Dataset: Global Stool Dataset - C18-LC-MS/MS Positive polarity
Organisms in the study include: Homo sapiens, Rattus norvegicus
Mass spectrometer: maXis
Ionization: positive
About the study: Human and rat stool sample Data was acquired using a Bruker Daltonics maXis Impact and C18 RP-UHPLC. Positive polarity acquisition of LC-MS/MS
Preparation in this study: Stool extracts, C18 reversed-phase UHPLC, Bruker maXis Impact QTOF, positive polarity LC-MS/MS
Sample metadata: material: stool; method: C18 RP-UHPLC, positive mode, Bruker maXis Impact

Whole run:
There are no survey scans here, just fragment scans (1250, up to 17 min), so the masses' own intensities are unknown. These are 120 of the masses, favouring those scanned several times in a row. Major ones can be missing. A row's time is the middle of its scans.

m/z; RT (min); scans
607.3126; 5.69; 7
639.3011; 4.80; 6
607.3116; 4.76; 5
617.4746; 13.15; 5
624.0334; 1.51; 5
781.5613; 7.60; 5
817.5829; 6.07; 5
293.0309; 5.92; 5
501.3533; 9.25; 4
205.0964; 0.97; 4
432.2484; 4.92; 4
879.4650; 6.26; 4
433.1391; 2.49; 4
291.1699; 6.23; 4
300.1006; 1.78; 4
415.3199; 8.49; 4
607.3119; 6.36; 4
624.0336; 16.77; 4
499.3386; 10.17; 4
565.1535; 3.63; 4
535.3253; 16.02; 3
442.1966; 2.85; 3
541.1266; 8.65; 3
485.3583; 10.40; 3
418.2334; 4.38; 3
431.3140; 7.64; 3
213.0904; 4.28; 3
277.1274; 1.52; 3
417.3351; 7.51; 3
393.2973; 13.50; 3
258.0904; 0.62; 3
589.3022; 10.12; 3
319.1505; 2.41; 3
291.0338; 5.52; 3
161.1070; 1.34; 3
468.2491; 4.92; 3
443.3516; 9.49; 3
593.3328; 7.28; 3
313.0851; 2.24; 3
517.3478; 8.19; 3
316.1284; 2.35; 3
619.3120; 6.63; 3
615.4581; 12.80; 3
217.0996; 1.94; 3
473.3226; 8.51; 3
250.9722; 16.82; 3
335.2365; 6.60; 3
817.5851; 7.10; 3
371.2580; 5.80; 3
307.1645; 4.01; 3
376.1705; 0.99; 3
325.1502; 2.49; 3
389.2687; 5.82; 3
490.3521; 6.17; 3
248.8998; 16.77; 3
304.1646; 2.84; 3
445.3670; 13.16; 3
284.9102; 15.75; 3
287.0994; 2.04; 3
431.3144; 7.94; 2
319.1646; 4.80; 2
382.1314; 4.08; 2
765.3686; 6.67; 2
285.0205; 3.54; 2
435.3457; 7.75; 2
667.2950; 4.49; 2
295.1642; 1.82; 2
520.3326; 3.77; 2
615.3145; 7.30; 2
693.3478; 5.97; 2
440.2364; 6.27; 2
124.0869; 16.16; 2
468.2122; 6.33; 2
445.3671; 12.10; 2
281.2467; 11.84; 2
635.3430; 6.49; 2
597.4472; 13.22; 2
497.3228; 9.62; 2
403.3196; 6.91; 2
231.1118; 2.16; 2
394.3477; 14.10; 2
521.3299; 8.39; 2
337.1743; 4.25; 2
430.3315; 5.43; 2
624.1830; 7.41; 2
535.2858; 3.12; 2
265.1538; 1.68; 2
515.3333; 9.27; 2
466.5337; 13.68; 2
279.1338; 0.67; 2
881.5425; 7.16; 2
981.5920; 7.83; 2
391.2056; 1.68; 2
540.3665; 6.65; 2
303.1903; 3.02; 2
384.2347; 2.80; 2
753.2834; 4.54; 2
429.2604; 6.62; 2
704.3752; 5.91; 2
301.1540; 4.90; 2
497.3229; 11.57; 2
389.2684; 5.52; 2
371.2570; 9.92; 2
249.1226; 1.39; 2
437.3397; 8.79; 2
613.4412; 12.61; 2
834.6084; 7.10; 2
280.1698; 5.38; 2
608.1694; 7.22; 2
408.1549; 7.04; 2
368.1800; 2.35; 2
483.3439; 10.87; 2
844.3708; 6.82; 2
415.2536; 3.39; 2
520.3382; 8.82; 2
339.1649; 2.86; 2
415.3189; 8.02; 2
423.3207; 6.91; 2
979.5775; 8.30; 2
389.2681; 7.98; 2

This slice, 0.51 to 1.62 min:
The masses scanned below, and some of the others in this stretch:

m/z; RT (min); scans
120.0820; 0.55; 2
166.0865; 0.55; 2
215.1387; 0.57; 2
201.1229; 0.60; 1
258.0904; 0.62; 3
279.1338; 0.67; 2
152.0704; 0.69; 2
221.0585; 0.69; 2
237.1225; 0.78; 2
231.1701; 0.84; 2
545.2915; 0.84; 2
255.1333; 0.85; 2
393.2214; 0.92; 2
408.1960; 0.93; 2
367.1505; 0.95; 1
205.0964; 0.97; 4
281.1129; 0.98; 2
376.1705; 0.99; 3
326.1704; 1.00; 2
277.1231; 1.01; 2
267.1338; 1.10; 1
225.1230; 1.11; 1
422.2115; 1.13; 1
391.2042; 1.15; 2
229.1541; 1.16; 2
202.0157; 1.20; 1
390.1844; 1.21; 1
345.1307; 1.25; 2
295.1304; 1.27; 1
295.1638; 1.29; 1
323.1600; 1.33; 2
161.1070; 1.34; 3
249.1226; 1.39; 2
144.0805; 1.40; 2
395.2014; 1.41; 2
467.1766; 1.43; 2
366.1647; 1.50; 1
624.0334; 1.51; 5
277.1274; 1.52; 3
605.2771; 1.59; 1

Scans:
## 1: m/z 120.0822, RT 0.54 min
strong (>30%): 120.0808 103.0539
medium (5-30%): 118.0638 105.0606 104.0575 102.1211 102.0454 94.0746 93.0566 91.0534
By mass alone: 103.0539 C8H7+. Formula: undetermined. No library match.

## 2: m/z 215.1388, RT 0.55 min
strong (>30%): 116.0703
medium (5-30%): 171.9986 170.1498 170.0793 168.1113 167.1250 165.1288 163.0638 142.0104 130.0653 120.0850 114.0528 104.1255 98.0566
C10H19N2O3+; most likely C10H18N2O3 as [M+H]+. No structure assigned.
Peak formulas, by exact mass:
116.0703 C5H10NO2+ (C5H9NO lost)
130.0653 C9H8N+

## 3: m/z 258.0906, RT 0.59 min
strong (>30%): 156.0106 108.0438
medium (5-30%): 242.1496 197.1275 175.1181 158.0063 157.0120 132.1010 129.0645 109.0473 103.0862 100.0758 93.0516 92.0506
C10H16N3O3S+; most likely C10H15N3O3S as [M+H]+. No structure assigned.
Peak formulas, by exact mass:
100.0758 C5H10NO+
103.0862 C4H11N2O+
108.0438 C6H6NO+
129.0645 C5H9N2O2+
132.1010 C6H14NO2+
156.0106 C6H6NO2S+

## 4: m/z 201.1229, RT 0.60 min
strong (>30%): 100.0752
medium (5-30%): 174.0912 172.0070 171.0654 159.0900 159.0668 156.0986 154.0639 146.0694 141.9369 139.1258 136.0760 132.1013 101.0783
Ion formula probably C9H17N2O3+.
Peak formulas, by exact mass:
100.0752 C5H10NO+
132.1013 C6H14NO2+ (C3H3NO lost)
136.0760 C8H10NO+

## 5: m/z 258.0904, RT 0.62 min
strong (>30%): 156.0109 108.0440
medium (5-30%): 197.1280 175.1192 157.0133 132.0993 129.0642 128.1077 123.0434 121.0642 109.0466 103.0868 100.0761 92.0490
C10H16N3O3S+; most likely C10H15N3O3S as [M+H]+. No structure assigned.
Peak formulas, by exact mass:
92.0490 C6H6N+
100.0761 C5H10NO+
103.0868 C4H11N2O+
108.0440 C6H6NO+
121.0642 C8H9O+
123.0434 C7H7O2+
128.1077 C7H14NO+
156.0109 C6H6NO2S+

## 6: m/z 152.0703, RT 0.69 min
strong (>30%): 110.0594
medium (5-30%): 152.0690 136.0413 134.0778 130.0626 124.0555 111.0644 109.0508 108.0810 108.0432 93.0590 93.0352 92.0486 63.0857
C8H10NO2+; most likely C8H9NO2 as [M+H]+. No structure assigned. A better scan would help confirm this.
Peak formulas, by exact mass:
92.0486 C6H6N+ (C2H4O2 lost)
108.0432 C6H6NO+ (C2H4O lost)
108.0810 C7H10N+ (CO2 lost)
109.0508 C6H7NO+•
110.0594 C6H8NO+ (C2H2O lost)
152.0690 C8H10NO2+ precursor

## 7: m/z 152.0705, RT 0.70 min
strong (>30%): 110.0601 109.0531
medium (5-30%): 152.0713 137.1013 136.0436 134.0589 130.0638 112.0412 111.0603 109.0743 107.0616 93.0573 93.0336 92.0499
C8H10NO2+; most likely C8H9NO2 as [M+H]+. No structure assigned.
Peak formulas, by exact mass:
92.0499 C6H6N+ (C2H4O2 lost)
93.0336 C6H5O+ (C2H5NO lost)
93.0573 C6H7N+•
110.0601 C6H8NO+ (C2H2O lost)
134.0589 C8H8NO+ (H2O lost)
152.0713 C8H10NO2+ precursor

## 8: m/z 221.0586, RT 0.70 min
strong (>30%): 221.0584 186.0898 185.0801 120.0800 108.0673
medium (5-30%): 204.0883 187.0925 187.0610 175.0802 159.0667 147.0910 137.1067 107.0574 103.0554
C10H10ClN4+; most likely C10H9ClN4 as [M+H]+. No structure assigned.
Peak formulas, by exact mass:
108.0673 C6H8N2+•
120.0800 C8H10N+
159.0667 C8H7N4+ (C2H3Cl lost)
186.0898 C10H10N4+•
221.0584 C10H10ClN4+ precursor

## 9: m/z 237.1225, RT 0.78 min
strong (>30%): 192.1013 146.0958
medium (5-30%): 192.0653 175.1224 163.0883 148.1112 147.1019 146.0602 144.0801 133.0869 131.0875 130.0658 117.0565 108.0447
Ion formula probably C12H17N2O3+.
Peak formulas, by exact mass:
108.0447 C6H6NO+
117.0565 C8H7N+•
130.0658 C9H8N+
144.0801 C10H10N+ (C2H7NO3 lost)
146.0602 C9H8NO+ (C3H9NO2 lost)
146.0958 C10H12N+ (C2H5NO3 lost)
148.1112 C10H14N+ (C2H3NO3 lost)
175.1224 C11H15N2+ (CH2O3 lost)
192.0653 C10H10NO3+ (C2H7N lost)
192.1013 C11H14NO2+ (CH3NO lost)

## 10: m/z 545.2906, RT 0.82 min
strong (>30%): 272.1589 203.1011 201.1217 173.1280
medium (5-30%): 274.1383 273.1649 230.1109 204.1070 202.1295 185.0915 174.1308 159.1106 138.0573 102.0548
C23H41N6O9+; most likely C23H40N6O9 as [M+H]+. No structure assigned. Class: Polypeptides. A better scan would help confirm this.
Peak formulas, by exact mass:
102.0548 C4H8NO2+
173.1280 C8H17N2O2+
185.0915 C8H13N2O3+
201.1217 C9H17N2O3+
202.1295 C7H16N5O2+
203.1011 C8H15N2O4+
272.1589 C12H22N3O4+
274.1383 C11H20N3O5+
Possible structures for C23H40N6O9 [M+H]+ (probability):
CC(NC(=O)C(NC(=O)C(N)C(C)O)C(C)C)C(=O)NC(C)C(=O)N1CCCC1C(=O)NC(CO)C(=O)O: 0.33
none of these: 0.67

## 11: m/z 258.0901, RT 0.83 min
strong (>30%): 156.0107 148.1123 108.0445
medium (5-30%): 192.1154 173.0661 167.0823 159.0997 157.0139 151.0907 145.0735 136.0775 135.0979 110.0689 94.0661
By mass alone: 148.1123 C10H14N+, 108.0445 C6H6NO+. Formula: undetermined. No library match.

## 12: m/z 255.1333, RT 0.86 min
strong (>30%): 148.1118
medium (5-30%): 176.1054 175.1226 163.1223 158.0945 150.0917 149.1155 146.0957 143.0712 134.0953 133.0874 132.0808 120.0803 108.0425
C12H19N2O4+; most likely C12H18N2O4 as [M+H]+. No structure assigned.
Peak formulas, by exact mass:
120.0803 C8H10N+
132.0808 C9H10N+
133.0874 C9H11N+•
134.0953 C9H12N+
146.0957 C10H12N+
148.1118 C10H14N+
150.0917 C9H12NO+
163.1223 C10H15N2+ (C2H4O4 lost)
175.1226 C11H15N2+ (CH4O4 lost)
176.1054 C11H14NO+ (CH5NO3 lost)

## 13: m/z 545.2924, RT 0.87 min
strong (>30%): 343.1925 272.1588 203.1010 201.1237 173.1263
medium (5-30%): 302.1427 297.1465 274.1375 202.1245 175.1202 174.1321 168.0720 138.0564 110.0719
C23H41N6O9+; most likely C23H40N6O9 as [M+H]+. No structure assigned. A better scan would help confirm this.
Peak formulas, by exact mass:
201.1237 C9H17N2O3+
203.1010 C8H15N2O4+
272.1588 C12H22N3O4+
302.1427 C10H24NO9+
343.1925 C10H27N6O7+
Possible structures for C23H40N6O9 [M+H]+ (probability):
CC(NC(=O)C(NC(=O)C(N)C(C)O)C(C)C)C(=O)NC(C)C(=O)N1CCCC1C(=O)NC(CO)C(=O)O: 0.33
none of these: 0.67

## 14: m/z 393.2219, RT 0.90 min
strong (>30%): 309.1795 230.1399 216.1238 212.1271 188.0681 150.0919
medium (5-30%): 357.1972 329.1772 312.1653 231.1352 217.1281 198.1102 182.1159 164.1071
C17H33N2O8+; most likely C17H32N2O8 as [M+H]+. No structure assigned. A better scan would help confirm this.
Peak formulas, by exact mass:
150.0919 C9H12NO+
164.1071 C10H14NO+
182.1159 C10H16NO2+
212.1271 C11H18NO3+
216.1238 C10H18NO4+
230.1399 C14H18N2O+•
309.1795 C16H25N2O4+
312.1653 C12H26NO8+ (C5H7N lost)

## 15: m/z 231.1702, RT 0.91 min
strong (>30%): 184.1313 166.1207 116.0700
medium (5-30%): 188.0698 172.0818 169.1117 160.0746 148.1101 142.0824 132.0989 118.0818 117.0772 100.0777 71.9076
Ion formula probably C11H23N2O3+. A better scan would help confirm this. Much of the strong signal is not assigned to this ion.

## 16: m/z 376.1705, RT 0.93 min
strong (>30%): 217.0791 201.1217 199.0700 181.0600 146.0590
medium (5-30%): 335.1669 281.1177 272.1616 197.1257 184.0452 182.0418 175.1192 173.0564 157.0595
Formula: undetermined. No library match.

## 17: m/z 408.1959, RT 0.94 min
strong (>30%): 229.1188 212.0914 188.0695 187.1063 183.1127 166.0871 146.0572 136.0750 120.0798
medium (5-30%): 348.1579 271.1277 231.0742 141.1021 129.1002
By mass alone: 120.0798 C8H10N+. Commonly read as 120.0798 (phenylalanine immonium), though other structures fit. Formula: undetermined. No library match.

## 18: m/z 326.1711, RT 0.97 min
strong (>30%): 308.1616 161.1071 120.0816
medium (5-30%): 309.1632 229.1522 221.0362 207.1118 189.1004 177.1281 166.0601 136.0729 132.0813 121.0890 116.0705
Ion formula probably C15H24N3O5+.
Peak formulas, by exact mass:
116.0705 C5H10NO2+
121.0890 C8H11N+•
132.0813 C9H10N+
161.1071 C10H13N2+
166.0601 C7H8N3O2+
177.1281 C12H17O+
189.1004 C11H13N2O+
207.1118 C11H15N2O2+
308.1616 C15H22N3O4+ (H2O lost)

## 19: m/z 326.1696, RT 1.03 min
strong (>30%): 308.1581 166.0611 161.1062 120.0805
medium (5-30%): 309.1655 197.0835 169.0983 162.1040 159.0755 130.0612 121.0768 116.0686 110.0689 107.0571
Mass differences fit H2O to 308.1581. By mass alone: 161.1062 C10H13N2+, 159.0755 C6H11N2O3+, 120.0805 C8H10N+. Commonly read as 120.0805 (phenylalanine immonium), though other structures fit. Formula candidates: C15H24N3O5+ 0.24. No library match.

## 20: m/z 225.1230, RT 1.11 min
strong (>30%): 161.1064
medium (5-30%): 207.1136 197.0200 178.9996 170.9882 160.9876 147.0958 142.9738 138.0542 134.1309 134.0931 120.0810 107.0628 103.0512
C11H17N2O3+; most likely C11H16N2O3 as [M+H]+. No structure assigned.
Peak formulas, by exact mass:
120.0810 C8H10N+
138.0542 C7H8NO2+ (C4H9NO lost)
161.1064 C10H13N2+ (CH2O2 + H2O lost)
207.1136 C11H15N2O2+ (H2O lost)

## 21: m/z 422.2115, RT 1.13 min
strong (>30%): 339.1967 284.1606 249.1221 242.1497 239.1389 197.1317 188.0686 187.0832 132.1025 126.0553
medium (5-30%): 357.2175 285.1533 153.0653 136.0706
Mass differences fit C6H12O6 to 242.1497. By mass alone: 132.1025 C6H14NO2+, 126.0553 C6H8NO2+. Formula: undetermined. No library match.

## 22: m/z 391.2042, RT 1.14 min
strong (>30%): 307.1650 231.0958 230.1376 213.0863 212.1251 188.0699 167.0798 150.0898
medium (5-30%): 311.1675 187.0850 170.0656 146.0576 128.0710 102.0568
C17H31N2O8+; most likely C17H30N2O8 as [M+H]+. No structure assigned. A better scan would help confirm this.
Peak formulas, by exact mass:
128.0710 C6H10NO2+
150.0898 C9H12NO+
167.0798 C8H11N2O2+
170.0656 C4H12NO6+
187.0850 C11H11N2O+
188.0699 C11H10NO2+
213.0863 C9H13N2O4+
230.1376 C11H20NO4+
231.0958 C9H15N2O5+
307.1650 C16H23N2O4+
311.1675 C13H27O8+ (C4H4N2 lost)
Possible structures for C17H30N2O8 [M+H]+ (probability):
CC(C)CC(NCC(=O)C(O)C(O)C(O)CO)C(=O)N1CCCC1C(=O)O (in silico): 0.09
CCC(C)C(NCC(=O)C(O)C(O)C(O)CO)C(=O)N1CCCC1C(=O)O (in silico): 0.03
none of these: 0.88

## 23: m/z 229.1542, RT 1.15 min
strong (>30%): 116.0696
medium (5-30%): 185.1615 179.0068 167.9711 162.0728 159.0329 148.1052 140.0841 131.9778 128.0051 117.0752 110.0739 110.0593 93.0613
Ion formula probably C11H21N2O3+.
Peak formulas, by exact mass:
110.0593 C6H8NO+
116.0696 C5H10NO2+

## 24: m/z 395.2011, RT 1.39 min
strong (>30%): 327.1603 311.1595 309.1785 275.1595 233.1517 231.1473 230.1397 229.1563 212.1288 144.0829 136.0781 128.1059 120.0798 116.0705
By mass alone: 120.0798 C8H10N+, 116.0705 C5H10NO2+. Commonly read as 120.0798 (phenylalanine immonium), though other structures fit. Formula: undetermined. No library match.

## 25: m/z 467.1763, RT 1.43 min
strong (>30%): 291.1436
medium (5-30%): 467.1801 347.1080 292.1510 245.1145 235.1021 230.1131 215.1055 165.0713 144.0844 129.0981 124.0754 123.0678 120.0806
Mass differences fit C6H8O6 to 291.1436. By mass alone: 120.0806 C8H10N+. Commonly read as 120.0806 (phenylalanine immonium), though other structures fit. Formula: undetermined. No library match.

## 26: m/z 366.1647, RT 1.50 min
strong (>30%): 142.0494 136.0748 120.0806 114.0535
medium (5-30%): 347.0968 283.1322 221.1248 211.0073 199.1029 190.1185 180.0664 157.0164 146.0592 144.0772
By mass alone: 142.0494 C6H8NO3+, 120.0806 C8H10N+. Commonly read as 120.0806 (phenylalanine immonium), though other structures fit. Formula: undetermined. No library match.

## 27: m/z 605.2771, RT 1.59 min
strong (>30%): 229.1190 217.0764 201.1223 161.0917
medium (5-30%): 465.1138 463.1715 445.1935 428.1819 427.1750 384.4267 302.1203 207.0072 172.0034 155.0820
Formula: undetermined. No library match.

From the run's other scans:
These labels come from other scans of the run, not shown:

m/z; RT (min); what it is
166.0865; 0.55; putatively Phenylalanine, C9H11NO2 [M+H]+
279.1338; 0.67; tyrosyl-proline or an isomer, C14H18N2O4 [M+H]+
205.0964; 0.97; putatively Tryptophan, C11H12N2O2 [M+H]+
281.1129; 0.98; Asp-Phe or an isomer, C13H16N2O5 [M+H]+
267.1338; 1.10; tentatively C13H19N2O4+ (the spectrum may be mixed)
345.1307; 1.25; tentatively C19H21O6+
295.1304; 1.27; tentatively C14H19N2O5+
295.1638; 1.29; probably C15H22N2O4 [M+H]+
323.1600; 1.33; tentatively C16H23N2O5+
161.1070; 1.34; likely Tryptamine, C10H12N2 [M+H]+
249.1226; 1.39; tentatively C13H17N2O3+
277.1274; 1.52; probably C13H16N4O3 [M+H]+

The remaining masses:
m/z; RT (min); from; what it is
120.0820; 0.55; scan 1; unknown
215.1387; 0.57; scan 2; probably C10H18N2O3 [M+H]+
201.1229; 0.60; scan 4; tentatively C9H17N2O3+
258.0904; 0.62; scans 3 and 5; probably C10H15N3O3S [M+H]+
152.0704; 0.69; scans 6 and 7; probably C8H9NO2 [M+H]+
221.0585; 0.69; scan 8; probably C10H9ClN4 [M+H]+
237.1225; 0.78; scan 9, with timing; probably [M+H-H2O]+ of the molecule that gives 255.1333 (C12H18N2O4)
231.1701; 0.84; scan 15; tentatively C11H23N2O3+ (the spectrum may be mixed)
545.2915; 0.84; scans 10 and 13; probably C23H40N6O9 [M+H]+
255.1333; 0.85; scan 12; probably C12H18N2O4 [M+H]+
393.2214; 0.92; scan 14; probably C17H32N2O8 [M+H]+
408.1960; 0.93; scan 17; unknown
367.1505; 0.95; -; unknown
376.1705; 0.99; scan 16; unknown
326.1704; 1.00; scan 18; tentatively C15H24N3O5+
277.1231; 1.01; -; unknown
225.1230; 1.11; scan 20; probably C11H16N2O3 [M+H]+
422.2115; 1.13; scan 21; unknown
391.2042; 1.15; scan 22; probably C17H30N2O8 [M+H]+
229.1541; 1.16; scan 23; tentatively C11H21N2O3+
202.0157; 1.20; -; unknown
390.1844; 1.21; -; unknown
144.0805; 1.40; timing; probably [M+H-NH3]+ of the molecule that gives 161.1070 (likely Tryptamine)
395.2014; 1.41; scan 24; unknown
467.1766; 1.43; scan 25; unknown
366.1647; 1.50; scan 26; unknown
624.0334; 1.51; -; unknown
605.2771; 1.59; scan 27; unknown

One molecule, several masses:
- At 0.85 min, 2 masses probably come from one molecule, C12H18N2O4: 255.1333 [M+H]+ and 237.1225 [M+H-H2O]+.
- At 1.34 min, 2 masses probably come from one molecule, likely Tryptamine (C10H12N2): 161.1070 [M+H]+ and 144.0805 [M+H-NH3]+.